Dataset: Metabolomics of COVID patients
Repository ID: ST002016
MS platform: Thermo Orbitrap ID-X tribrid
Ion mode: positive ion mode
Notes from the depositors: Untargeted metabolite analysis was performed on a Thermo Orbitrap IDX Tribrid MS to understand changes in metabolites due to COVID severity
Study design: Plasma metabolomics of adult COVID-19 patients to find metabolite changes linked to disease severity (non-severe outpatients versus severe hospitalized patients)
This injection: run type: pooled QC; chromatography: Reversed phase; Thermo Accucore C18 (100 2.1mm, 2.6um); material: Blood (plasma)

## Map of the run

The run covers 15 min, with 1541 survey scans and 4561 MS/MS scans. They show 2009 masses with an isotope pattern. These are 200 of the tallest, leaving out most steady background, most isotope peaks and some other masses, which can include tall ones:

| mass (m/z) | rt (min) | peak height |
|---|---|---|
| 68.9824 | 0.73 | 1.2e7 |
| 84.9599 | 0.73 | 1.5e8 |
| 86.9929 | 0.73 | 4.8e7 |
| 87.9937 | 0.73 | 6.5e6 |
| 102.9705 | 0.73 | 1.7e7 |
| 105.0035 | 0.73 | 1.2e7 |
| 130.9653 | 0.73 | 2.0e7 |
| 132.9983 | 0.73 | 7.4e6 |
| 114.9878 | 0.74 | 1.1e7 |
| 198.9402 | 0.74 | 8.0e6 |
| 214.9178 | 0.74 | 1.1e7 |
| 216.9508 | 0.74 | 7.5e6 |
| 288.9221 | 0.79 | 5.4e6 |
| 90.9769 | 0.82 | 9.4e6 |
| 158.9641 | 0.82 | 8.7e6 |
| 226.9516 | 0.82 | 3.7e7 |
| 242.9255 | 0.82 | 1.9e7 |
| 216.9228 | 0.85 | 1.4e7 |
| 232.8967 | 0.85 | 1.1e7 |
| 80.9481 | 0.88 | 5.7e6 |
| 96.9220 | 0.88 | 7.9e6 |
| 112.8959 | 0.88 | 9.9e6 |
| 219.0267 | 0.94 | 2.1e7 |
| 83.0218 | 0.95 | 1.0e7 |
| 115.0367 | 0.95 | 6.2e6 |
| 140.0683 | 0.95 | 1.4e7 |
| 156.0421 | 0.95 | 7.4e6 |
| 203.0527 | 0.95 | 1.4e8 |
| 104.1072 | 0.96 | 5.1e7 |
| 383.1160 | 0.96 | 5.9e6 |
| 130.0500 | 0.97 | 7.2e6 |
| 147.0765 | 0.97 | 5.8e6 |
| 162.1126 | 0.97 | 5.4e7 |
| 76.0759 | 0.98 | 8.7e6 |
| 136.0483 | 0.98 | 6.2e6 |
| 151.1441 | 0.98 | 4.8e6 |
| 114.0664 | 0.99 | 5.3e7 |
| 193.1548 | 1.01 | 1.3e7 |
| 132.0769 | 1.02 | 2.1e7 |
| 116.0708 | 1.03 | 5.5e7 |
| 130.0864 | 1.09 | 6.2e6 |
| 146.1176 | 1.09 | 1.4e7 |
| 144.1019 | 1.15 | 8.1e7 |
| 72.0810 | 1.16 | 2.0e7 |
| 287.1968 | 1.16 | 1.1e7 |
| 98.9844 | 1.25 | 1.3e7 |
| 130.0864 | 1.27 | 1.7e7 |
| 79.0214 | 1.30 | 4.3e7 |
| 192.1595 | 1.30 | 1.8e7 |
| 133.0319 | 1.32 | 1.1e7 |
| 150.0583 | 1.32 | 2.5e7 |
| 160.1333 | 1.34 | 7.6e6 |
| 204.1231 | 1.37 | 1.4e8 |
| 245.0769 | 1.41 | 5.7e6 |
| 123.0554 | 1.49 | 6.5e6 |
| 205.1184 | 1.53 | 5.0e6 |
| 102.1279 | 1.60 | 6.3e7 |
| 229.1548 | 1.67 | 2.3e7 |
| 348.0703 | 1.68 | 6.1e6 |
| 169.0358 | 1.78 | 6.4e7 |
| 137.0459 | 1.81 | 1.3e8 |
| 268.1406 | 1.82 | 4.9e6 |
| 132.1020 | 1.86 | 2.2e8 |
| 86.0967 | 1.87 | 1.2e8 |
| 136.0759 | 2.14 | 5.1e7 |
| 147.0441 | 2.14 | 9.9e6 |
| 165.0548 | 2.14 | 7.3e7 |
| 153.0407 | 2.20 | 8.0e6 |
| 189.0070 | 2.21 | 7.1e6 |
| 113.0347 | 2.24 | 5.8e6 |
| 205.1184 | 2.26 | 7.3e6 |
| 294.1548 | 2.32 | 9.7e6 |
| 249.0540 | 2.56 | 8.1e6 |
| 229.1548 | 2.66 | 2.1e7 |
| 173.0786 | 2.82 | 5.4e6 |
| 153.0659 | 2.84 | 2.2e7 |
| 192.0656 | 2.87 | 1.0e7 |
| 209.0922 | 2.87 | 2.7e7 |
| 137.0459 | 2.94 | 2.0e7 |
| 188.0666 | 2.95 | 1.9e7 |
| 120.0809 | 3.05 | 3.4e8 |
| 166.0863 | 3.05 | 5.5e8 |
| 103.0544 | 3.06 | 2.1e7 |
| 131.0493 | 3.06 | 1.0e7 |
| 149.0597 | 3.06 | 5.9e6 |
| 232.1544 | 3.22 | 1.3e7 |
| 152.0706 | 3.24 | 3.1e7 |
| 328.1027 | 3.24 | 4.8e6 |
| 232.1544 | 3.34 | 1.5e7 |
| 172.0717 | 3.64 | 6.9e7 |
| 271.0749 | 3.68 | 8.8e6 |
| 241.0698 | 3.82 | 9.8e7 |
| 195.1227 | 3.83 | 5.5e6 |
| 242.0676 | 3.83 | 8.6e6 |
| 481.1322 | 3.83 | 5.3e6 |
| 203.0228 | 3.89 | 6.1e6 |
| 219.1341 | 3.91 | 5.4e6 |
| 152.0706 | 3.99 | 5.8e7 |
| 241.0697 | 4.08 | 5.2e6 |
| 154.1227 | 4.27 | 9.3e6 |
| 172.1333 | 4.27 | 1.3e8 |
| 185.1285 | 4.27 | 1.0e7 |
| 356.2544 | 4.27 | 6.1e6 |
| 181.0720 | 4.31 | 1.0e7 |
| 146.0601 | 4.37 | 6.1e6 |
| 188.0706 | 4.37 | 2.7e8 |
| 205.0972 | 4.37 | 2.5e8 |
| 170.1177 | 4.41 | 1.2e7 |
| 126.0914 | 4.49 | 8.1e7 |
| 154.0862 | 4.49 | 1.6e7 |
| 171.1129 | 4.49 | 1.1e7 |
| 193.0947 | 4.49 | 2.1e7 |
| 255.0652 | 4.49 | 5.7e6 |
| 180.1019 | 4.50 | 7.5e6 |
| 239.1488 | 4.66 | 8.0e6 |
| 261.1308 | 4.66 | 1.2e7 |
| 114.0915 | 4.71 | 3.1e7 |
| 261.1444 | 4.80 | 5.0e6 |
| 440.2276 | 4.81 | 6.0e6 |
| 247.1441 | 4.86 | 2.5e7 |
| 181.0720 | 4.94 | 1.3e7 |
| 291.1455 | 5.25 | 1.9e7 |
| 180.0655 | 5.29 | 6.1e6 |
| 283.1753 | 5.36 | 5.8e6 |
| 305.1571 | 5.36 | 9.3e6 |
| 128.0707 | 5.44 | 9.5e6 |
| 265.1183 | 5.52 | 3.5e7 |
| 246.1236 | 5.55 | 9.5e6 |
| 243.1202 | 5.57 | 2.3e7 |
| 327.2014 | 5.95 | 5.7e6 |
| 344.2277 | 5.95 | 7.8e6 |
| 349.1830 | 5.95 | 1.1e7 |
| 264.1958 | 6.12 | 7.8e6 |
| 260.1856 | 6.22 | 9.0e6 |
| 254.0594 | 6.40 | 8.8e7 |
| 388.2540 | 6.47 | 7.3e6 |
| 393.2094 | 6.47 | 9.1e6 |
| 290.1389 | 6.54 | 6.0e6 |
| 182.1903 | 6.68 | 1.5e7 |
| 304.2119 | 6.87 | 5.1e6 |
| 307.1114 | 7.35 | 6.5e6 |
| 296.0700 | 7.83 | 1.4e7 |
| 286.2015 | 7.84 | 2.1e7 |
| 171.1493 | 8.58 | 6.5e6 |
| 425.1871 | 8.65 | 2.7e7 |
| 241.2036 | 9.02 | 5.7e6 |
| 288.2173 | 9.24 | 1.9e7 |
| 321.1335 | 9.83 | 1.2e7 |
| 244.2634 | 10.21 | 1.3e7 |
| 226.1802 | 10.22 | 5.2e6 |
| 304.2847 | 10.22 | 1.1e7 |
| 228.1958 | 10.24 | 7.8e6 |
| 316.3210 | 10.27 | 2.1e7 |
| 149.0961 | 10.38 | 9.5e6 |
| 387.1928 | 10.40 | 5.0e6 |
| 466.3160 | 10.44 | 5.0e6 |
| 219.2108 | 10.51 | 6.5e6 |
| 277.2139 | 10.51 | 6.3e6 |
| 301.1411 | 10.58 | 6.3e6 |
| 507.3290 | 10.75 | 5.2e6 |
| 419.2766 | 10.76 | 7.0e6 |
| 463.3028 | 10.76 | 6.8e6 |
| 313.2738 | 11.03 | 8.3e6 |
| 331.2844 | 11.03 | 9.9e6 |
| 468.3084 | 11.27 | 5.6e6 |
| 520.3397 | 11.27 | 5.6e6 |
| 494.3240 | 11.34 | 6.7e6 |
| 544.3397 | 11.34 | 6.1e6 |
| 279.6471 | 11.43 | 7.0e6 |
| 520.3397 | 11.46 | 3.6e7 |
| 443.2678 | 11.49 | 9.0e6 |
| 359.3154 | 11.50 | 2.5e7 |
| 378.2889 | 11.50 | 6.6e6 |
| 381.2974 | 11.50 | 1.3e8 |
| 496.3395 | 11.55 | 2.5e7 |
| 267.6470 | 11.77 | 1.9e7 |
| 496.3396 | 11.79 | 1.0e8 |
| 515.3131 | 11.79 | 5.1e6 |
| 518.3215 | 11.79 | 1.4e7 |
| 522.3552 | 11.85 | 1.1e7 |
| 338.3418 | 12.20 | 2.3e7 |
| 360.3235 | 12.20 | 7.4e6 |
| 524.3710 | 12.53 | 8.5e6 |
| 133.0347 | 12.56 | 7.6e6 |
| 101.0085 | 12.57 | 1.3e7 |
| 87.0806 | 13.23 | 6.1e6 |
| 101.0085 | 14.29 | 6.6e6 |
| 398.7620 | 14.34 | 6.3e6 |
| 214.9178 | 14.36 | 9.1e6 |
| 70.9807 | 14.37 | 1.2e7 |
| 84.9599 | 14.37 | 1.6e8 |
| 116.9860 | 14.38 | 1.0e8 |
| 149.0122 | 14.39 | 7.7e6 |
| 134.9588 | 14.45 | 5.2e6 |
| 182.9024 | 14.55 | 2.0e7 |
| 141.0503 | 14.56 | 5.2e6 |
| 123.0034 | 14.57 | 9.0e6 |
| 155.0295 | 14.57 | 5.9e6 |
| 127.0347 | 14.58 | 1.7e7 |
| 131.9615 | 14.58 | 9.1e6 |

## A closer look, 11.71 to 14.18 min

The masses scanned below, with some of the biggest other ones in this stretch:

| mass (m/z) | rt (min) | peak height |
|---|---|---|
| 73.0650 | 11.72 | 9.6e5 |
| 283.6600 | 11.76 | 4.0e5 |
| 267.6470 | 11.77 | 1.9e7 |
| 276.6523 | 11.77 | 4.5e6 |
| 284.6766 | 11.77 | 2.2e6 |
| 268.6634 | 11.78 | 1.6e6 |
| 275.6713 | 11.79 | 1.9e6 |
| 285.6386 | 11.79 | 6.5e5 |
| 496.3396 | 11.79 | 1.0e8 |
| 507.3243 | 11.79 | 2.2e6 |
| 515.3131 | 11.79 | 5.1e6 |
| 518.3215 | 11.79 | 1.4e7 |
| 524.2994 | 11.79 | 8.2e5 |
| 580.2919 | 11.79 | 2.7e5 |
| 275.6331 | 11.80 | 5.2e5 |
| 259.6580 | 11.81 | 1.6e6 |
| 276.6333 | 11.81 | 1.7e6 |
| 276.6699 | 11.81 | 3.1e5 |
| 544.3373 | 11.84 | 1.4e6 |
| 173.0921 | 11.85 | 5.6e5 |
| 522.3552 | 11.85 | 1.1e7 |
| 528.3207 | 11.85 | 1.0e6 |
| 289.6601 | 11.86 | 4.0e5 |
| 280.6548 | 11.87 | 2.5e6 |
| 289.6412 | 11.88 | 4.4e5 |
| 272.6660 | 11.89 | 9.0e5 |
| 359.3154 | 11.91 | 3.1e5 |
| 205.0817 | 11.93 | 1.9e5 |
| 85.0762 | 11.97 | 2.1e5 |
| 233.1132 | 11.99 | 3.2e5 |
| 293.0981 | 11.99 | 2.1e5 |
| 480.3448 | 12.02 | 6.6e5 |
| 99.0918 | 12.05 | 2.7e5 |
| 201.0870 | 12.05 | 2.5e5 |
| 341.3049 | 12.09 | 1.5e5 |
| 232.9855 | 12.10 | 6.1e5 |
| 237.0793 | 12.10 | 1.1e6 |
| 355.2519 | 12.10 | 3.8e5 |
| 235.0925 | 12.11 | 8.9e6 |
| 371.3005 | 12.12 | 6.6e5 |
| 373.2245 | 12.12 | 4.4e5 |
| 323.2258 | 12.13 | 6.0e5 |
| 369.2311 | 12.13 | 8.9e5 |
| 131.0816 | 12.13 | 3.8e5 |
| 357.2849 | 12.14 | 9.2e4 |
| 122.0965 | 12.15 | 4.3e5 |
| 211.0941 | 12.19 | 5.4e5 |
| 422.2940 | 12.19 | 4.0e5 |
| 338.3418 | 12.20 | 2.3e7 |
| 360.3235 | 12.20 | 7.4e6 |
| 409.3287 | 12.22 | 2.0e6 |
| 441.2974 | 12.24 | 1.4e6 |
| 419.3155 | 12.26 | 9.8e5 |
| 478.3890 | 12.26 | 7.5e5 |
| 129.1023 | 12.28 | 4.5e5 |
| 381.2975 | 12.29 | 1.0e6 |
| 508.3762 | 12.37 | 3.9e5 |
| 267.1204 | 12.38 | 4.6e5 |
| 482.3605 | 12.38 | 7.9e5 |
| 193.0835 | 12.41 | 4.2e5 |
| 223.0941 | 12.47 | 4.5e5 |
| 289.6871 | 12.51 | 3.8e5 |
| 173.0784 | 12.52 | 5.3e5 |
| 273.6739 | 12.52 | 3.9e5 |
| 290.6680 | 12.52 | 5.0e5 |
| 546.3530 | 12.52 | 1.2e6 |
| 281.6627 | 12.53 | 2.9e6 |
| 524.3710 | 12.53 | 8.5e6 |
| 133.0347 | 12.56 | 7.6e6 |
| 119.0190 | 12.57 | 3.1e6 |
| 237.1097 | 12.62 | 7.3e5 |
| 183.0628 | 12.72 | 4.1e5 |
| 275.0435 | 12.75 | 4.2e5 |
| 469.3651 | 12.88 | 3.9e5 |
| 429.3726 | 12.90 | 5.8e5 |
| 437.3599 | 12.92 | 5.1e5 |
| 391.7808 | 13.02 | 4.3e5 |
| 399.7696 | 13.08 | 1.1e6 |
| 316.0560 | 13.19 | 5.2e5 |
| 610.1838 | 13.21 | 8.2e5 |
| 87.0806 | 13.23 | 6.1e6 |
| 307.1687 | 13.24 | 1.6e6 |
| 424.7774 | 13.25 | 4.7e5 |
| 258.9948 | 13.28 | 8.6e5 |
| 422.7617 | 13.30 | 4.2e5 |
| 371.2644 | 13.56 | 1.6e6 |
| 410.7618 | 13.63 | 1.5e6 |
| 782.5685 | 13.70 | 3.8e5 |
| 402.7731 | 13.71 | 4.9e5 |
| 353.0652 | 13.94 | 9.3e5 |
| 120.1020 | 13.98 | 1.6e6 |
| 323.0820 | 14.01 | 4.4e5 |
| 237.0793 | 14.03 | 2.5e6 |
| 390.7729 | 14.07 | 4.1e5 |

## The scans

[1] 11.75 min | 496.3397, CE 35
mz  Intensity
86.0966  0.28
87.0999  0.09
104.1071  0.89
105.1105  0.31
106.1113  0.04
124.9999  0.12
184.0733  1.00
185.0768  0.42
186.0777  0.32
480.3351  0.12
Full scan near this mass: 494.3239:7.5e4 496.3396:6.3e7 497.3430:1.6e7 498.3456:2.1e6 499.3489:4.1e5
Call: Lipid: LPC 16:0 (C24H50NO7P, [M+H]+). Branching and the place of the chain on the backbone are not determined.
Peak assignments: 86.0966 C5H12N+ | 104.1071 C5H14NO+ | 124.9999 C2H6O4P+ | 184.0733 C5H15NO4P+

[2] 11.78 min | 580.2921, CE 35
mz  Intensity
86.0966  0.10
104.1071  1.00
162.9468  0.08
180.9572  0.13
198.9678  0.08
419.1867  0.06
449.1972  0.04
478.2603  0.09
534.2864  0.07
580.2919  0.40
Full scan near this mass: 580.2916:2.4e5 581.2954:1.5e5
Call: Candidate ion formulas, none certain: C28H47NNaO8S+ 0.12. Small ions: 104.1071 C5H14NO+, 86.0966 C5H12N+. Often a marker: 104.1071 (choline); isomers are possible.

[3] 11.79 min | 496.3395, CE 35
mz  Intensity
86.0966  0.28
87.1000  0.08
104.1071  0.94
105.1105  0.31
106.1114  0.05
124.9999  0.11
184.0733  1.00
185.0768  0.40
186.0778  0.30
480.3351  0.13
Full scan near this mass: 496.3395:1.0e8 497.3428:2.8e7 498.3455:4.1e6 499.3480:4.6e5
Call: lysophosphatidylcholine; LPC 16:0; C24H50NO7P; [M+H]+.
Peak assignments: 86.0966 C5H12N+ | 104.1071 C5H14NO+ | 124.9999 C2H6O4P+ | 184.0733 C5H15NO4P+

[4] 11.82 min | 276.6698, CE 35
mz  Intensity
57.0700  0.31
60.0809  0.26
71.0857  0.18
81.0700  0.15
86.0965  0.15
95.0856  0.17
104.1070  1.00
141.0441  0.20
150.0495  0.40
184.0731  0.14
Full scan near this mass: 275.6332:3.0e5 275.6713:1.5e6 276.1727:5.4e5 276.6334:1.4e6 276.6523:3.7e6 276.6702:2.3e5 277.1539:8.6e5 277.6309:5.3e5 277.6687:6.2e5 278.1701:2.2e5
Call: Small ions: 71.0857 C5H11+, 60.0809 C3H10N+, 57.0700 C4H9+. The spectrum may be mixed.

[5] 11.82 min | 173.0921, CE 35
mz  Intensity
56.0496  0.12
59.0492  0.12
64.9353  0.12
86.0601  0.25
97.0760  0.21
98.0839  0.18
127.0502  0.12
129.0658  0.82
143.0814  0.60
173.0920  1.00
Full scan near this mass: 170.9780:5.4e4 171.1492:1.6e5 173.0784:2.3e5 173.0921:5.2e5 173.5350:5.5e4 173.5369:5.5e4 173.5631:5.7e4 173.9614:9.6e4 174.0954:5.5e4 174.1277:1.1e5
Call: The ion is C7H13N2O3+. This ion alone may not settle the call. Estimated probability 0.92.
Peak assignments: 56.0496 C3H6N+ | 59.0492 C3H7O+ | 86.0601 C4H8NO+ | 97.0760 C5H9N2+ | 127.0502 C5H7N2O2+ | 129.0658 C5H9N2O2+ | 143.0814 C6H11N2O2+ | 173.0920 C7H13N2O3+ precursor

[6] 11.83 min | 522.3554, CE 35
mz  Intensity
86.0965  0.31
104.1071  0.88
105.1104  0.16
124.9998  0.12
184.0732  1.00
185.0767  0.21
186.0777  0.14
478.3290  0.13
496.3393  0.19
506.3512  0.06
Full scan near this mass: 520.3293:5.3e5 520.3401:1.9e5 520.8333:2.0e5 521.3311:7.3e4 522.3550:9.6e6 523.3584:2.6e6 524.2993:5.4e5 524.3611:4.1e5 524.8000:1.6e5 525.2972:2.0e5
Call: [M+H]+ of LPC 18:1, C26H52NO7P (rule-based lipid annotation). The chain is known only by its carbons and double bonds.
Peak assignments: 86.0965 C5H12N+ | 104.1071 C5H14NO+ | 124.9998 C2H6O4P+ | 184.0732 C5H15NO4P+ | 478.3290 C24H49NO6P+ | 496.3393 C24H51NO7P+

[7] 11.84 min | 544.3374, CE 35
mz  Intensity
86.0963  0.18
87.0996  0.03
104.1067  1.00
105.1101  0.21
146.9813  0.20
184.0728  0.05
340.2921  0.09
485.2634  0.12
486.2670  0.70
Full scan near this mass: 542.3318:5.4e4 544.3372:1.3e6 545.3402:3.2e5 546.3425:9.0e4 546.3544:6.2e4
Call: Appears at about the same time as scan 6, and together they fit one molecule, C26H52NO7P, as [M+H]+ there and [M+Na]+ here. That would make the ion C26H52NNaO7P+.
Peak assignments: 86.0963 C5H12N+ | 104.1067 C5H14NO+ | 146.9813 C2H5NaO4P+ | 485.2634 C23H43NaO7P+

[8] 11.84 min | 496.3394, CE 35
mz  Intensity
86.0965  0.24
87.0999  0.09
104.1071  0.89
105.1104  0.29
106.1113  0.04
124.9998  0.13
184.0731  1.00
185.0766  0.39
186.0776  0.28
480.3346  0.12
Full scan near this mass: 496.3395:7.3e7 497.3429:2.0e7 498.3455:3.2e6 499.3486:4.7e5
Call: Fragments are those of a lysophosphatidylcholine. Mass fits LPC 16:0, C24H50NO7P, as [M+H]+.
Peak assignments: 86.0965 C5H12N+ | 104.1071 C5H14NO+ | 124.9998 C2H6O4P+ | 184.0731 C5H15NO4P+

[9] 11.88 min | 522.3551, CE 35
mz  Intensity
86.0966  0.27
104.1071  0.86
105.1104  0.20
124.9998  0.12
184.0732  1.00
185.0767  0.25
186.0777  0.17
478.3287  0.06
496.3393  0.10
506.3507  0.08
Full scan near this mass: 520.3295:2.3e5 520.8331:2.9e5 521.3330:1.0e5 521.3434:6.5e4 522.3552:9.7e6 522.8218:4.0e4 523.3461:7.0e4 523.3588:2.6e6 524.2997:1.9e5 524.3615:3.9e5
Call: Level 3: LPC 18:1 | C26H52NO7P | [M+H]+.
Peak assignments: 86.0966 C5H12N+ | 104.1071 C5H14NO+ | 124.9998 C2H6O4P+ | 184.0732 C5H15NO4P+ | 478.3287 C24H49NO6P+ | 496.3393 C24H51NO7P+

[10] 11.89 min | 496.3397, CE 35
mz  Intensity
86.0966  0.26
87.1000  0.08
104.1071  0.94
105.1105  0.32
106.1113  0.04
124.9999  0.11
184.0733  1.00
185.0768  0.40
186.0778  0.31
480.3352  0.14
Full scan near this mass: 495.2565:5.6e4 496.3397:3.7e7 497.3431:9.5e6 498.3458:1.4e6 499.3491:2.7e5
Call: LPC 16:0, C24H50NO7P, [M+H]+; lysophosphatidylcholine by its class-specific fragments.
Peak assignments: 86.0966 C5H12N+ | 104.1071 C5H14NO+ | 124.9999 C2H6O4P+ | 184.0733 C5H15NO4P+

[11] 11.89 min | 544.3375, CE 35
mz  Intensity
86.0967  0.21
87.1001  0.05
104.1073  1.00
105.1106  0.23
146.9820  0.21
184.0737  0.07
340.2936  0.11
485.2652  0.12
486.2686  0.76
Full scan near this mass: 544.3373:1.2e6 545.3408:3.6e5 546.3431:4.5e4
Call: Elutes with scan 6, and the two masses fit one molecule, C26H52NO7P, as [M+H]+ there and [M+Na]+ here. The ion is then C26H52NNaO7P+.
Peak assignments: 86.0967 C5H12N+ | 104.1073 C5H14NO+ | 146.9820 C2H5NaO4P+ | 485.2652 C23H43NaO7P+

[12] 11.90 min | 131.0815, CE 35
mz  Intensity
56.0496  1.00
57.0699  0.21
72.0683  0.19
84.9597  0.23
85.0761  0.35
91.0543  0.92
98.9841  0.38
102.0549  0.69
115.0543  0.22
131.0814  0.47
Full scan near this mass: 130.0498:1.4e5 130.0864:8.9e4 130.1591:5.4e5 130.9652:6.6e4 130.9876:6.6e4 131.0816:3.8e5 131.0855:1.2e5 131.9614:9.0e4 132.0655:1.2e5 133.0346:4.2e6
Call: Likely formula C5H10N2O2 ([M+H]+, ion C5H11N2O2+). Estimated probability 0.97.
Structure candidates for C5H10N2O2 [M+H]+, most likely first: 2-imidazolidin-1-ylacetic acid, O=C(O)CN1CCNC1, p=0.33 | piperazine-2-carboxylic acid, O=C(O)C1CNCCN1, p=0.07 | none of these, p=0.60
Peak assignments: 56.0496 C3H6N+ | 57.0699 C4H9+ | 85.0761 C4H9N2+ | 102.0549 C4H8NO2+ | 131.0814 C5H11N2O2+ precursor

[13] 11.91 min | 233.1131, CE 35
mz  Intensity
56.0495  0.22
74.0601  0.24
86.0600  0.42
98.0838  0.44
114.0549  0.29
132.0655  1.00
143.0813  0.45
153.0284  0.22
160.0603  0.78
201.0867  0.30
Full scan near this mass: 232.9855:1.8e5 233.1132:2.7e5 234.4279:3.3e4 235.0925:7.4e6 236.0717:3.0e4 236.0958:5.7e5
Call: Best ion formula, uncertain: C9H17N2O5+. Estimated probability 0.78.
Peak assignments: 56.0495 C3H6N+ | 74.0601 C3H8NO+ | 86.0600 C4H8NO+ | 114.0549 C5H8NO2+ | 132.0655 C5H10NO3+ | 143.0813 C6H11N2O2+ | 160.0603 C6H10NO4+ | 201.0867 C8H13N2O4+

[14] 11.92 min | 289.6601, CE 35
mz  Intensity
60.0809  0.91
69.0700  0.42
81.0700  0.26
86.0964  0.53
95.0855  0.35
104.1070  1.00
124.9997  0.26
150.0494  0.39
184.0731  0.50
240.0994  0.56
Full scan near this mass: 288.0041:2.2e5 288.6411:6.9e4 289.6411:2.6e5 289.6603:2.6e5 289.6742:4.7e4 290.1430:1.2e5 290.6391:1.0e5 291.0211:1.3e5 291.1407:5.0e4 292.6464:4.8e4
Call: Small ions: 86.0964 C5H12N+, 81.0700 C6H9+, 69.0700 C5H9+, 60.0809 C3H10N+. The spectrum may be mixed.

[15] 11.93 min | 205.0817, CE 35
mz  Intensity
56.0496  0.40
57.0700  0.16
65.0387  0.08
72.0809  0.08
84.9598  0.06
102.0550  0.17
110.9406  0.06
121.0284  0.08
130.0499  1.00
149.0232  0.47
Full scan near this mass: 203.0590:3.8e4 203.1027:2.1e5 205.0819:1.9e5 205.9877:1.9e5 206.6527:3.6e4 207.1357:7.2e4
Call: Likely formula C7H12N2O5 ([M+H]+, ion C7H13N2O5+). Estimated probability 0.92.
Structure candidates for C7H12N2O5 [M+H]+, most likely first: O=CN(CCNCC(=O)O)CC(=O)O (in silico), p=0.18 | glycyl-glutamate, NCC(=O)NC(CCC(=O)O)C(=O)O, p=0.04 | none of these, p=0.78
Peak assignments: 56.0496 C3H6N+ | 57.0700 C4H9+ | 65.0387 C5H5+ | 72.0809 C4H10N+ | 102.0550 C4H8NO2+ | 130.0499 C5H8NO3+

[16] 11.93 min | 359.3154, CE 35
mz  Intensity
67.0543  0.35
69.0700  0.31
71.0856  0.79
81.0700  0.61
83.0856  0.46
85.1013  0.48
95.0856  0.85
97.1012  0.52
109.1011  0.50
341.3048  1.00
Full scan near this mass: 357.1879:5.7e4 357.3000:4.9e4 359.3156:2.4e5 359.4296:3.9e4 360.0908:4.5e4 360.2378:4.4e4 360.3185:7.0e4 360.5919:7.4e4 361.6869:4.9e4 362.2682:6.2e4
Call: Probably MG 18:0, C21H42O4, as [M+H]+. Estimated probability 0.73.
Peak assignments: 67.0543 C5H7+ | 69.0700 C5H9+ | 71.0856 C5H11+ | 81.0700 C6H9+ | 83.0856 C6H11+ | 85.1013 C6H13+ | 95.0856 C7H11+ | 97.1012 C7H13+ | 109.1011 C8H13+ | 341.3048 C21H41O3+

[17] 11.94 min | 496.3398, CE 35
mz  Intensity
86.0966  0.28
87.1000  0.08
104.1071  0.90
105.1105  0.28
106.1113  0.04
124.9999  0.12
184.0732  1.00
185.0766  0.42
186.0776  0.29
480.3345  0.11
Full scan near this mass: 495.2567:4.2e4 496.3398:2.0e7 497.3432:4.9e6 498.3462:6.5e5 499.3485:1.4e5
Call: Fragments are those of a lysophosphatidylcholine. Mass fits LPC 16:0, C24H50NO7P, as [M+H]+. The spectrum gives chain length, not branching or attachment site.
Peak assignments: 86.0966 C5H12N+ | 104.1071 C5H14NO+ | 124.9999 C2H6O4P+ | 184.0732 C5H15NO4P+

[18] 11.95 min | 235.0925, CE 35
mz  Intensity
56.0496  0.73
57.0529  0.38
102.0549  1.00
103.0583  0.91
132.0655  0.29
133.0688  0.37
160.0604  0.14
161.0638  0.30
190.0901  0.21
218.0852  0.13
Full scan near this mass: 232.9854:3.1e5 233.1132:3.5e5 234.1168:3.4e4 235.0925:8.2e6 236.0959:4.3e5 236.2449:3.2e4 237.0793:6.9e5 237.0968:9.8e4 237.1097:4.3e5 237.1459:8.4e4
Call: Tentatively Ethylenediaminetriacetic acid, O=C(O)CNCCN(CC(=O)O)CC(=O)O (C8H14N2O6, [M+H]+). Some main peaks are unassigned, so the spectrum may be mixed.

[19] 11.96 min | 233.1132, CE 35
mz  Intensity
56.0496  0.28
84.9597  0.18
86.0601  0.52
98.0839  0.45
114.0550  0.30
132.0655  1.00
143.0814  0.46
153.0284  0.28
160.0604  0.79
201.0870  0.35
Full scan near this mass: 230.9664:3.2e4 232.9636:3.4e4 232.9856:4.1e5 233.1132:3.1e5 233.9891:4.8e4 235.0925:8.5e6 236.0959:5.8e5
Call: Best ion formula, uncertain: C9H17N2O5+. Estimated probability 0.78. The spectrum may be mixed.
Peak assignments: 56.0496 C3H6N+ | 86.0601 C4H8NO+ | 114.0550 C5H8NO2+ | 132.0655 C5H10NO3+ | 143.0814 C6H11N2O2+ | 160.0604 C6H10NO4+ | 201.0870 C8H13N2O4+

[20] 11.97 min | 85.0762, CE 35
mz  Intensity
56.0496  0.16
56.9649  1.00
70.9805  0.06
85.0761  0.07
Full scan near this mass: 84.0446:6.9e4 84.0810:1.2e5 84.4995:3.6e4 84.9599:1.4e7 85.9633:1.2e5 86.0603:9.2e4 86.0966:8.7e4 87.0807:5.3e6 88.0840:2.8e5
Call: The ion is C4H9N2+. May be an in-source fragment. Some main peaks are unassigned, so the spectrum may be mixed. The spectrum may be mixed.

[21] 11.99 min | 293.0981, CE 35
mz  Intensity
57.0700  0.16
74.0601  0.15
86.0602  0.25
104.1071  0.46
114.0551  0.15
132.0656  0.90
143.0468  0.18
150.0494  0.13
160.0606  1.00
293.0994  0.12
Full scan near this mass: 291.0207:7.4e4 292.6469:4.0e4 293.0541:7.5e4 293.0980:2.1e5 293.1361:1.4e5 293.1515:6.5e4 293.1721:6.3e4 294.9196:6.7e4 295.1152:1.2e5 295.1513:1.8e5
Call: Likely formula C10H16N2O8 ([M+H]+, ion C10H17N2O8+). Estimated probability 1.00. Class: Carboxylic acids and derivatives. The spectrum may be mixed.
Peak assignments: 57.0700 C4H9+ | 74.0601 C3H8NO+ | 86.0602 C4H8NO+ | 104.1071 C5H14NO+ | 114.0551 C5H8NO2+ | 132.0656 C5H10NO3+ | 160.0606 C6H10NO4+ | 293.0994 C10H17N2O8+ precursor

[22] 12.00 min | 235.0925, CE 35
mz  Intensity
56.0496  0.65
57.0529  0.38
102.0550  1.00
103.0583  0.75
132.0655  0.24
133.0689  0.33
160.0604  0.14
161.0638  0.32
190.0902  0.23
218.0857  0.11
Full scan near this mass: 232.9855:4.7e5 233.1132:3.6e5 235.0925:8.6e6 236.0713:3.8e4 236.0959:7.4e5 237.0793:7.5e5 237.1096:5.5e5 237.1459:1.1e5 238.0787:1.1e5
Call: Tentatively Ethylenediaminetriacetic acid, O=C(O)CNCCN(CC(=O)O)CC(=O)O (C8H14N2O6, [M+H]+). Some main peaks are unassigned, so the spectrum may be mixed.

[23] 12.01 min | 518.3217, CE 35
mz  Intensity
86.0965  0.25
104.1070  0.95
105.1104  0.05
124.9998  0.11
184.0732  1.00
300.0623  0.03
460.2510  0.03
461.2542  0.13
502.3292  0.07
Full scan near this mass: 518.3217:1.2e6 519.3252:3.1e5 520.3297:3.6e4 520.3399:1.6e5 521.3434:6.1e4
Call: This mass peaks at the same time as that of scan 1, and the two masses fit one molecule, C24H50NO7P, as [M+H]+ there and [M+Na]+ here. From this scan alone: Likely formula C26H48NO7P ([M+H]+, ion C26H49NO7P+). Estimated probability 0.88. Class: Glycerophospholipids.
Peak assignments: 86.0965 C5H12N+ | 104.1070 C5H14NO+ | 124.9998 C2H6O4P+ | 184.0732 C5H15NO4P+ | 461.2542 C22H40NO7P+•

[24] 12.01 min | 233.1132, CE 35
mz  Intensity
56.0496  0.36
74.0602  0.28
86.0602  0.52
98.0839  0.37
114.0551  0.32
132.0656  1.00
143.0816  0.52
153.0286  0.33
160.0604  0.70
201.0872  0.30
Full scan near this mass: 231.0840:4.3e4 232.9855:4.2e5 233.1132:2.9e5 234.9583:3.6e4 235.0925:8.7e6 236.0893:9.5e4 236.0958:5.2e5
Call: Best ion formula, uncertain: C9H17N2O5+. Estimated probability 0.78. The spectrum may be mixed.
Peak assignments: 56.0496 C3H6N+ | 74.0602 C3H8NO+ | 86.0602 C4H8NO+ | 114.0551 C5H8NO2+ | 132.0656 C5H10NO3+ | 143.0816 C6H11N2O2+ | 153.0286 C6H5N2O3+ | 160.0604 C6H10NO4+ | 201.0872 C8H13N2O4+

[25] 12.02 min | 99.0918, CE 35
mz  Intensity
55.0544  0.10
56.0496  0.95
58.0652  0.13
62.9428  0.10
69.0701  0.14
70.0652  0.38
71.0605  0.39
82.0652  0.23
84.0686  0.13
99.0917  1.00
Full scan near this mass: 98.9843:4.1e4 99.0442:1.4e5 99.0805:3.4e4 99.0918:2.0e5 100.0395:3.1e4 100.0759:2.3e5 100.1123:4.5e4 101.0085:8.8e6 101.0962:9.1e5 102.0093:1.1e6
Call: Likely formula C5H10N2 ([M+H]+, ion C5H11N2+). Estimated probability 0.74. The spectrum may be mixed.
Peak assignments: 55.0544 C4H7+ | 56.0496 C3H6N+ | 58.0652 C3H8N+ | 70.0652 C4H8N+ | 71.0605 C3H7N2+ | 82.0652 C5H8N+ | 99.0917 C5H11N2+ precursor

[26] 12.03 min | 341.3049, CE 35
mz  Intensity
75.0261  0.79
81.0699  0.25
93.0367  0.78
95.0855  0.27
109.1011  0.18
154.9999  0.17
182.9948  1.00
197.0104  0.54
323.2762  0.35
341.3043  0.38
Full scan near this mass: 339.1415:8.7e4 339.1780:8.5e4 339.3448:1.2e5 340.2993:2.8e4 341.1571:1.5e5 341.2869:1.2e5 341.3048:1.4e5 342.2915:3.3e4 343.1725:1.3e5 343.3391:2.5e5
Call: Best ion formula, uncertain: C21H41O3+. This ion alone may not settle the call. Some main peaks are unassigned, so the spectrum may be mixed. The spectrum may be mixed.

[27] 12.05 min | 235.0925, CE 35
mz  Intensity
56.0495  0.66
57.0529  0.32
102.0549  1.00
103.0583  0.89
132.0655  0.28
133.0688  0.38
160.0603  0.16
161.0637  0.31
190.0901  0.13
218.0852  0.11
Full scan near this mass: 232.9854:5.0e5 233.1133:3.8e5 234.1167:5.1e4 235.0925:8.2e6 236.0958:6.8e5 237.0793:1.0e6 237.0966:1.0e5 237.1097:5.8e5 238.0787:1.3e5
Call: Tentatively Ethylenediaminetriacetic acid, O=C(O)CNCCN(CC(=O)O)CC(=O)O (C8H14N2O6, [M+H]+). Some main peaks are unassigned, so the spectrum may be mixed.

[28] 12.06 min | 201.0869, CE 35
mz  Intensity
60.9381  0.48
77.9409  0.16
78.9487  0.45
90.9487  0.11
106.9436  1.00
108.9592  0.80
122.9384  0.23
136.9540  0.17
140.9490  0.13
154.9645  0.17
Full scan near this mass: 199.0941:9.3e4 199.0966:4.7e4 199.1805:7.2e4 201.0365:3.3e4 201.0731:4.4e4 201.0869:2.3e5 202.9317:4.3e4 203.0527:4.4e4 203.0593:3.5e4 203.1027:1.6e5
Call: Reads as inorganic or metal-containing ion. Estimated probability 0.80.

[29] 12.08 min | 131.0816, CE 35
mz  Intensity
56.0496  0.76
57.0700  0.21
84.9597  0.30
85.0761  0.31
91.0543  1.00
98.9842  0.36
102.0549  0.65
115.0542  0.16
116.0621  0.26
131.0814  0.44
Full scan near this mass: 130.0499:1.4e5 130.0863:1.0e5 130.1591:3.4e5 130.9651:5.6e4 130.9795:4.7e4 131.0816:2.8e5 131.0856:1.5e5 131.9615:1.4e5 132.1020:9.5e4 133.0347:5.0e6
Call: Likely formula C5H10N2O2 ([M+H]+, ion C5H11N2O2+).

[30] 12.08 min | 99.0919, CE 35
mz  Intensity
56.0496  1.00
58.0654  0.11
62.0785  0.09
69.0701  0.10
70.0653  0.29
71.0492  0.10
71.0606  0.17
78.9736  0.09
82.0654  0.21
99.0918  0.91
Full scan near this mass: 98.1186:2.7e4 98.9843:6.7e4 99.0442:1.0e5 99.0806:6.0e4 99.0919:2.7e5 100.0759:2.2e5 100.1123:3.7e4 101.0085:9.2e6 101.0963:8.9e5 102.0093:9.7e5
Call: The ion is C5H11N2+. Estimated probability 1.00.
Peak assignments: 56.0496 C3H6N+ | 58.0654 C3H8N+ | 70.0653 C4H8N+ | 71.0606 C3H7N2+ | 82.0654 C5H8N+ | 99.0918 C5H11N2+ precursor

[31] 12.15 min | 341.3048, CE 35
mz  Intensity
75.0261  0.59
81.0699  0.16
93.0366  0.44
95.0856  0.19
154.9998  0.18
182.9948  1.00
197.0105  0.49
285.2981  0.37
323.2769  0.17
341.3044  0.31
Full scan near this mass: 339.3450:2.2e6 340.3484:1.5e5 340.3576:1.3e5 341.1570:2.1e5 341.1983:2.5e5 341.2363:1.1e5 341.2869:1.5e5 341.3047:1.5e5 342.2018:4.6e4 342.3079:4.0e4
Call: Best ion formula, uncertain: C21H41O3+. This ion alone may not settle the call. Some main peaks are unassigned, so the spectrum may be mixed. The spectrum may be mixed.

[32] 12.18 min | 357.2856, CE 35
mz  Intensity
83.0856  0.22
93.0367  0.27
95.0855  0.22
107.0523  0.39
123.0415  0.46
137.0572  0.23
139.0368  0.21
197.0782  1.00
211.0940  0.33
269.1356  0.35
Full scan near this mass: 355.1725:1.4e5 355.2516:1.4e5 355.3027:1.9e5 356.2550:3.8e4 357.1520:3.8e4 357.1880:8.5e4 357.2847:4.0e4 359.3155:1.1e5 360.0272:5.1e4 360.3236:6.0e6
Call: Best ion formula, uncertain: C18H37N4O3+. The call may need more than this one scan. Some main peaks are unassigned, so the spectrum may be mixed. The spectrum may be mixed.

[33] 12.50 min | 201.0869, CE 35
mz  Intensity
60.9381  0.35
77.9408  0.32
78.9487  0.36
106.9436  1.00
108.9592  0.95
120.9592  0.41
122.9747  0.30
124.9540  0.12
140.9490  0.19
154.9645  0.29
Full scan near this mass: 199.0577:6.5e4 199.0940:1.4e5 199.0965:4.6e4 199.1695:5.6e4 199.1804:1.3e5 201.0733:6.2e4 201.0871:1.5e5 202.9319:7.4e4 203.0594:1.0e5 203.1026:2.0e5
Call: Reads as inorganic or metal-containing ion. Estimated probability 0.80.

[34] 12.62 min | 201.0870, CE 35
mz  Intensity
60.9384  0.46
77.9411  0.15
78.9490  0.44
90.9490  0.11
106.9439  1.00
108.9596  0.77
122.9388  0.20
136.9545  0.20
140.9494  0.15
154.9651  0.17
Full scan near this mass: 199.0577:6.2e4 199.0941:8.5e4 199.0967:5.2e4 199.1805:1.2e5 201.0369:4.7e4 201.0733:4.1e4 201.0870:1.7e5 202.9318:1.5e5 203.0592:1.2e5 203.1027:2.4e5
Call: Reads as inorganic or metal-containing ion. Estimated probability 0.80.

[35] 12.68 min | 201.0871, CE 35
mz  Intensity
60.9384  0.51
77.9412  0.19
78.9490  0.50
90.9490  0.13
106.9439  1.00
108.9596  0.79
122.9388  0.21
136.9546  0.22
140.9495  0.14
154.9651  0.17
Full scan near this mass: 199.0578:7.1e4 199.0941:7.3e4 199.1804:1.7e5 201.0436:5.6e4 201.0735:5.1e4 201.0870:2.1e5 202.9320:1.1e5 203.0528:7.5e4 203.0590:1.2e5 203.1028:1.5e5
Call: Reads as inorganic or metal-containing ion. Estimated probability 0.80.

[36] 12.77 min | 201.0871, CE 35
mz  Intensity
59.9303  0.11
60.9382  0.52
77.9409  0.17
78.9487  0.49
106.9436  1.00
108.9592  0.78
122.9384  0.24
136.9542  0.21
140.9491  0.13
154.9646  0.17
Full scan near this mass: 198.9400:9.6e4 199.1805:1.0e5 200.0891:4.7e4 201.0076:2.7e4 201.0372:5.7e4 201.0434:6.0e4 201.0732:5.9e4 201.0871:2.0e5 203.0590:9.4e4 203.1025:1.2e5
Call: Reads as inorganic or metal-containing ion. Estimated probability 0.80. The spectrum may be mixed.

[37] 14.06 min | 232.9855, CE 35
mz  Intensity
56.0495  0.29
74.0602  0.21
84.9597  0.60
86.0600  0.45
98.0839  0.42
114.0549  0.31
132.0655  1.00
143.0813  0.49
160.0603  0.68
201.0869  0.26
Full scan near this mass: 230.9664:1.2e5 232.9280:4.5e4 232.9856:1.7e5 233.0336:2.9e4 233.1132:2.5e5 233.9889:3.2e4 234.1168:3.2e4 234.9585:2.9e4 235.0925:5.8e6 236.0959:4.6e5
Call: No annotation. The spectrum may be mixed.

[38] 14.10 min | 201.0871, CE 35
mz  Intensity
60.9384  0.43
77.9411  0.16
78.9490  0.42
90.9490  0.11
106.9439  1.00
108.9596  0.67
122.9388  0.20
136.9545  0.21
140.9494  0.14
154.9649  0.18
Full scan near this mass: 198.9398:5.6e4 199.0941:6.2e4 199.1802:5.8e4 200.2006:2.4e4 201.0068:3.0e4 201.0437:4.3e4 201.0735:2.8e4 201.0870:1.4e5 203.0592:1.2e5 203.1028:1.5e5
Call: Reads as inorganic or metal-containing ion. Estimated probability 0.80.

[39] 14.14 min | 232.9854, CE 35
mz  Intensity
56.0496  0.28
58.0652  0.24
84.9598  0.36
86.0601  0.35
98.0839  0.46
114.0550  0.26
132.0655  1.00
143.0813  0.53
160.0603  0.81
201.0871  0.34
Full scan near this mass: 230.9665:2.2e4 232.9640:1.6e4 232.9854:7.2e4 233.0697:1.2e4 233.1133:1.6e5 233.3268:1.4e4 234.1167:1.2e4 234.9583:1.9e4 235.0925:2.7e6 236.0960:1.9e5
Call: Not annotated. The spectrum may be mixed.

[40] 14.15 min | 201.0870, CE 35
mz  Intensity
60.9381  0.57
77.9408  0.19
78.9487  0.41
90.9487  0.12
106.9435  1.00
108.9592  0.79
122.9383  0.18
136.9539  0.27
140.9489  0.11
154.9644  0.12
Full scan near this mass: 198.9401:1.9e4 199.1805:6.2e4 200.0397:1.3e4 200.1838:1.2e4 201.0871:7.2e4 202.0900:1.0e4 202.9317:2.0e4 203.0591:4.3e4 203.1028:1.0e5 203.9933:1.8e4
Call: Reads as inorganic or metal-containing ion. Estimated probability 0.80.

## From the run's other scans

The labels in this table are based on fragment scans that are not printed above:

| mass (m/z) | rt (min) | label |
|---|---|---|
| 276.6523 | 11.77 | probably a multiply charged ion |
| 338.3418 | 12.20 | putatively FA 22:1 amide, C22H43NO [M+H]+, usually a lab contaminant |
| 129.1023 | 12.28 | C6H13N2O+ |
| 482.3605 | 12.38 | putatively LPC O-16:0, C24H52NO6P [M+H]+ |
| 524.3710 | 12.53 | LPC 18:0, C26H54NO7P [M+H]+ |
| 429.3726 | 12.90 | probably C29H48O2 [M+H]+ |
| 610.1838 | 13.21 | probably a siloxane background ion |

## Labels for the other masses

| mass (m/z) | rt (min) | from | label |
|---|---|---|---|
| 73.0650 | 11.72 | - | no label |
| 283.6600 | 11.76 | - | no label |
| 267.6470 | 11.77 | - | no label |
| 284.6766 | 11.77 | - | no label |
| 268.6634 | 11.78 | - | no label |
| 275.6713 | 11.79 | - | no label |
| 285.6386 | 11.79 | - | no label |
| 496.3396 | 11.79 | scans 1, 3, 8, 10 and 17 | LPC 16:0, C24H50NO7P [M+H]+ |
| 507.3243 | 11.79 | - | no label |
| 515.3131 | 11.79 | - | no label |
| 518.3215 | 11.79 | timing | probably [M+Na]+ of the molecule that gives 496.3396 (LPC 16:0) |
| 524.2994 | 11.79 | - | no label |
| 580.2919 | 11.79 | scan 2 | no label |
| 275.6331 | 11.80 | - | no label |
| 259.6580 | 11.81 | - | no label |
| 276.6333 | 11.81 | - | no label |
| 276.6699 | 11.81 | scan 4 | no label |
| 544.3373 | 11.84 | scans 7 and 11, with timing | probably [M+Na]+ of the molecule that gives 522.3552 (LPC 18:1) |
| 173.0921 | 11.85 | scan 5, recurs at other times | probably C7H13N2O3+ (perhaps background, or a peak's tail) |
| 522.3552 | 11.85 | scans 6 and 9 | LPC 18:1, C26H52NO7P [M+H]+ |
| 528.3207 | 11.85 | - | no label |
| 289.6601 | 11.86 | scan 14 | no label |
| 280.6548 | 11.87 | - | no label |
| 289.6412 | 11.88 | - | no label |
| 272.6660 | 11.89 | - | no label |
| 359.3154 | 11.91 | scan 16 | likely MG 18:0, C21H42O4 [M+H]+ |
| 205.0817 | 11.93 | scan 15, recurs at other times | probably C7H12N2O5 [M+H]+ (perhaps background, or a peak's tail) |
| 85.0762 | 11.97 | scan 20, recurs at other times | probably C4H9N2+ (the spectrum may be mixed) (perhaps background, or a peak's tail) |
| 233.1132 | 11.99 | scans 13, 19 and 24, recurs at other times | tentatively C9H17N2O5+ (perhaps background, or a peak's tail) |
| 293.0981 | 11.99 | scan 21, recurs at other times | probably C10H16N2O8 [M+H]+ (the spectrum may be mixed) (perhaps background, or a peak's tail) |
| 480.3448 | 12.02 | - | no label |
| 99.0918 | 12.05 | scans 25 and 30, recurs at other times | probably C5H10N2 [M+H]+ (the spectrum may be mixed) (perhaps background, or a peak's tail) |
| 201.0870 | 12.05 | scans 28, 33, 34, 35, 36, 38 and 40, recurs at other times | probably an inorganic or metal-containing ion (perhaps background, or a peak's tail) |
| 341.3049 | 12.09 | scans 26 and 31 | tentatively C21H41O3+ (the spectrum may be mixed) |
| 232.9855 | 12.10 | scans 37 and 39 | no label |
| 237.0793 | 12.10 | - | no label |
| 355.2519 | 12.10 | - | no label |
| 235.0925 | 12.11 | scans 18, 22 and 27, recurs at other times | tentatively Ethylenediaminetriacetic acid, C8H14N2O6 [M+H]+ (the spectrum may be mixed) (perhaps background, or a peak's tail) |
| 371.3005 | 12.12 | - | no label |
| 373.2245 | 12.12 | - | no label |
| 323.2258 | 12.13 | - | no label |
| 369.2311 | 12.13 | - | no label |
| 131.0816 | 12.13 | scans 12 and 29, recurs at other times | probably C5H10N2O2 [M+H]+ (perhaps background, or a peak's tail) |
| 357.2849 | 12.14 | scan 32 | tentatively C18H37N4O3+ (the spectrum may be mixed) |
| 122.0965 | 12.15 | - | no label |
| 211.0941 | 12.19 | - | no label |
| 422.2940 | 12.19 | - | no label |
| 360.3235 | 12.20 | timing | probably [M+Na]+ of the molecule that gives 338.3418 (putatively FA 22:1 amide), usually a lab contaminant |
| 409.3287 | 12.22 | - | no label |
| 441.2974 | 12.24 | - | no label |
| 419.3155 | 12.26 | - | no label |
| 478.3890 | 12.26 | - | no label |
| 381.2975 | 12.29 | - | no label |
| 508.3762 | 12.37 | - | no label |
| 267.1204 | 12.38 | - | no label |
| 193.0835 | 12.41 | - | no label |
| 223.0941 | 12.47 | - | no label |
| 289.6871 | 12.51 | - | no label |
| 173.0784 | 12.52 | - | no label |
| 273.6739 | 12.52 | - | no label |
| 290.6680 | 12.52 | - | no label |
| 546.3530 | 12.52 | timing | probably [M+Na]+ of the molecule that gives 524.3710 (LPC 18:0) |
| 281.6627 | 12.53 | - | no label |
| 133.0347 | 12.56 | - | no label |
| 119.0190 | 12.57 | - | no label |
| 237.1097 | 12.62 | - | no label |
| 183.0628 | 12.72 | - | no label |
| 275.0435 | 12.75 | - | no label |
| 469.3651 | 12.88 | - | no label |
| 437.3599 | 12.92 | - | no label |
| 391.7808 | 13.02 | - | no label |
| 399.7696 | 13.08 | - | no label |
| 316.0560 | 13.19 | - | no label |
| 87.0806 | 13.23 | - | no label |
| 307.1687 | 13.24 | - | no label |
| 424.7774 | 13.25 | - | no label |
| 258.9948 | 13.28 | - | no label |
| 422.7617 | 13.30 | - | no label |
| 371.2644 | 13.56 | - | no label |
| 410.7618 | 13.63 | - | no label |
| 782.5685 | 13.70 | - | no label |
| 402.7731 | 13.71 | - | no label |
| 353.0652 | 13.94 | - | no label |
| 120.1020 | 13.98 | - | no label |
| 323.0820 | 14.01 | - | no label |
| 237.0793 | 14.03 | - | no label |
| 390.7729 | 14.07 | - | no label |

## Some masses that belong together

- At 11.79 min, 2 masses probably come from one molecule, LPC 16:0 (C24H50NO7P): 496.3396 [M+H]+ and 518.3215 [M+Na]+.
- At 11.85 min, 2 masses probably come from one molecule, LPC 18:1 (C26H52NO7P): 522.3552 [M+H]+ and 544.3373 [M+Na]+.
- At 12.20 min, 2 masses probably come from one molecule, putatively FA 22:1 amide (C22H43NO), usually a lab contaminant: 338.3418 [M+H]+ and 360.3235 [M+Na]+.
- At 12.53 min, 2 masses probably come from one molecule, LPC 18:0 (C26H54NO7P): 524.3710 [M+H]+ and 546.3530 [M+Na]+.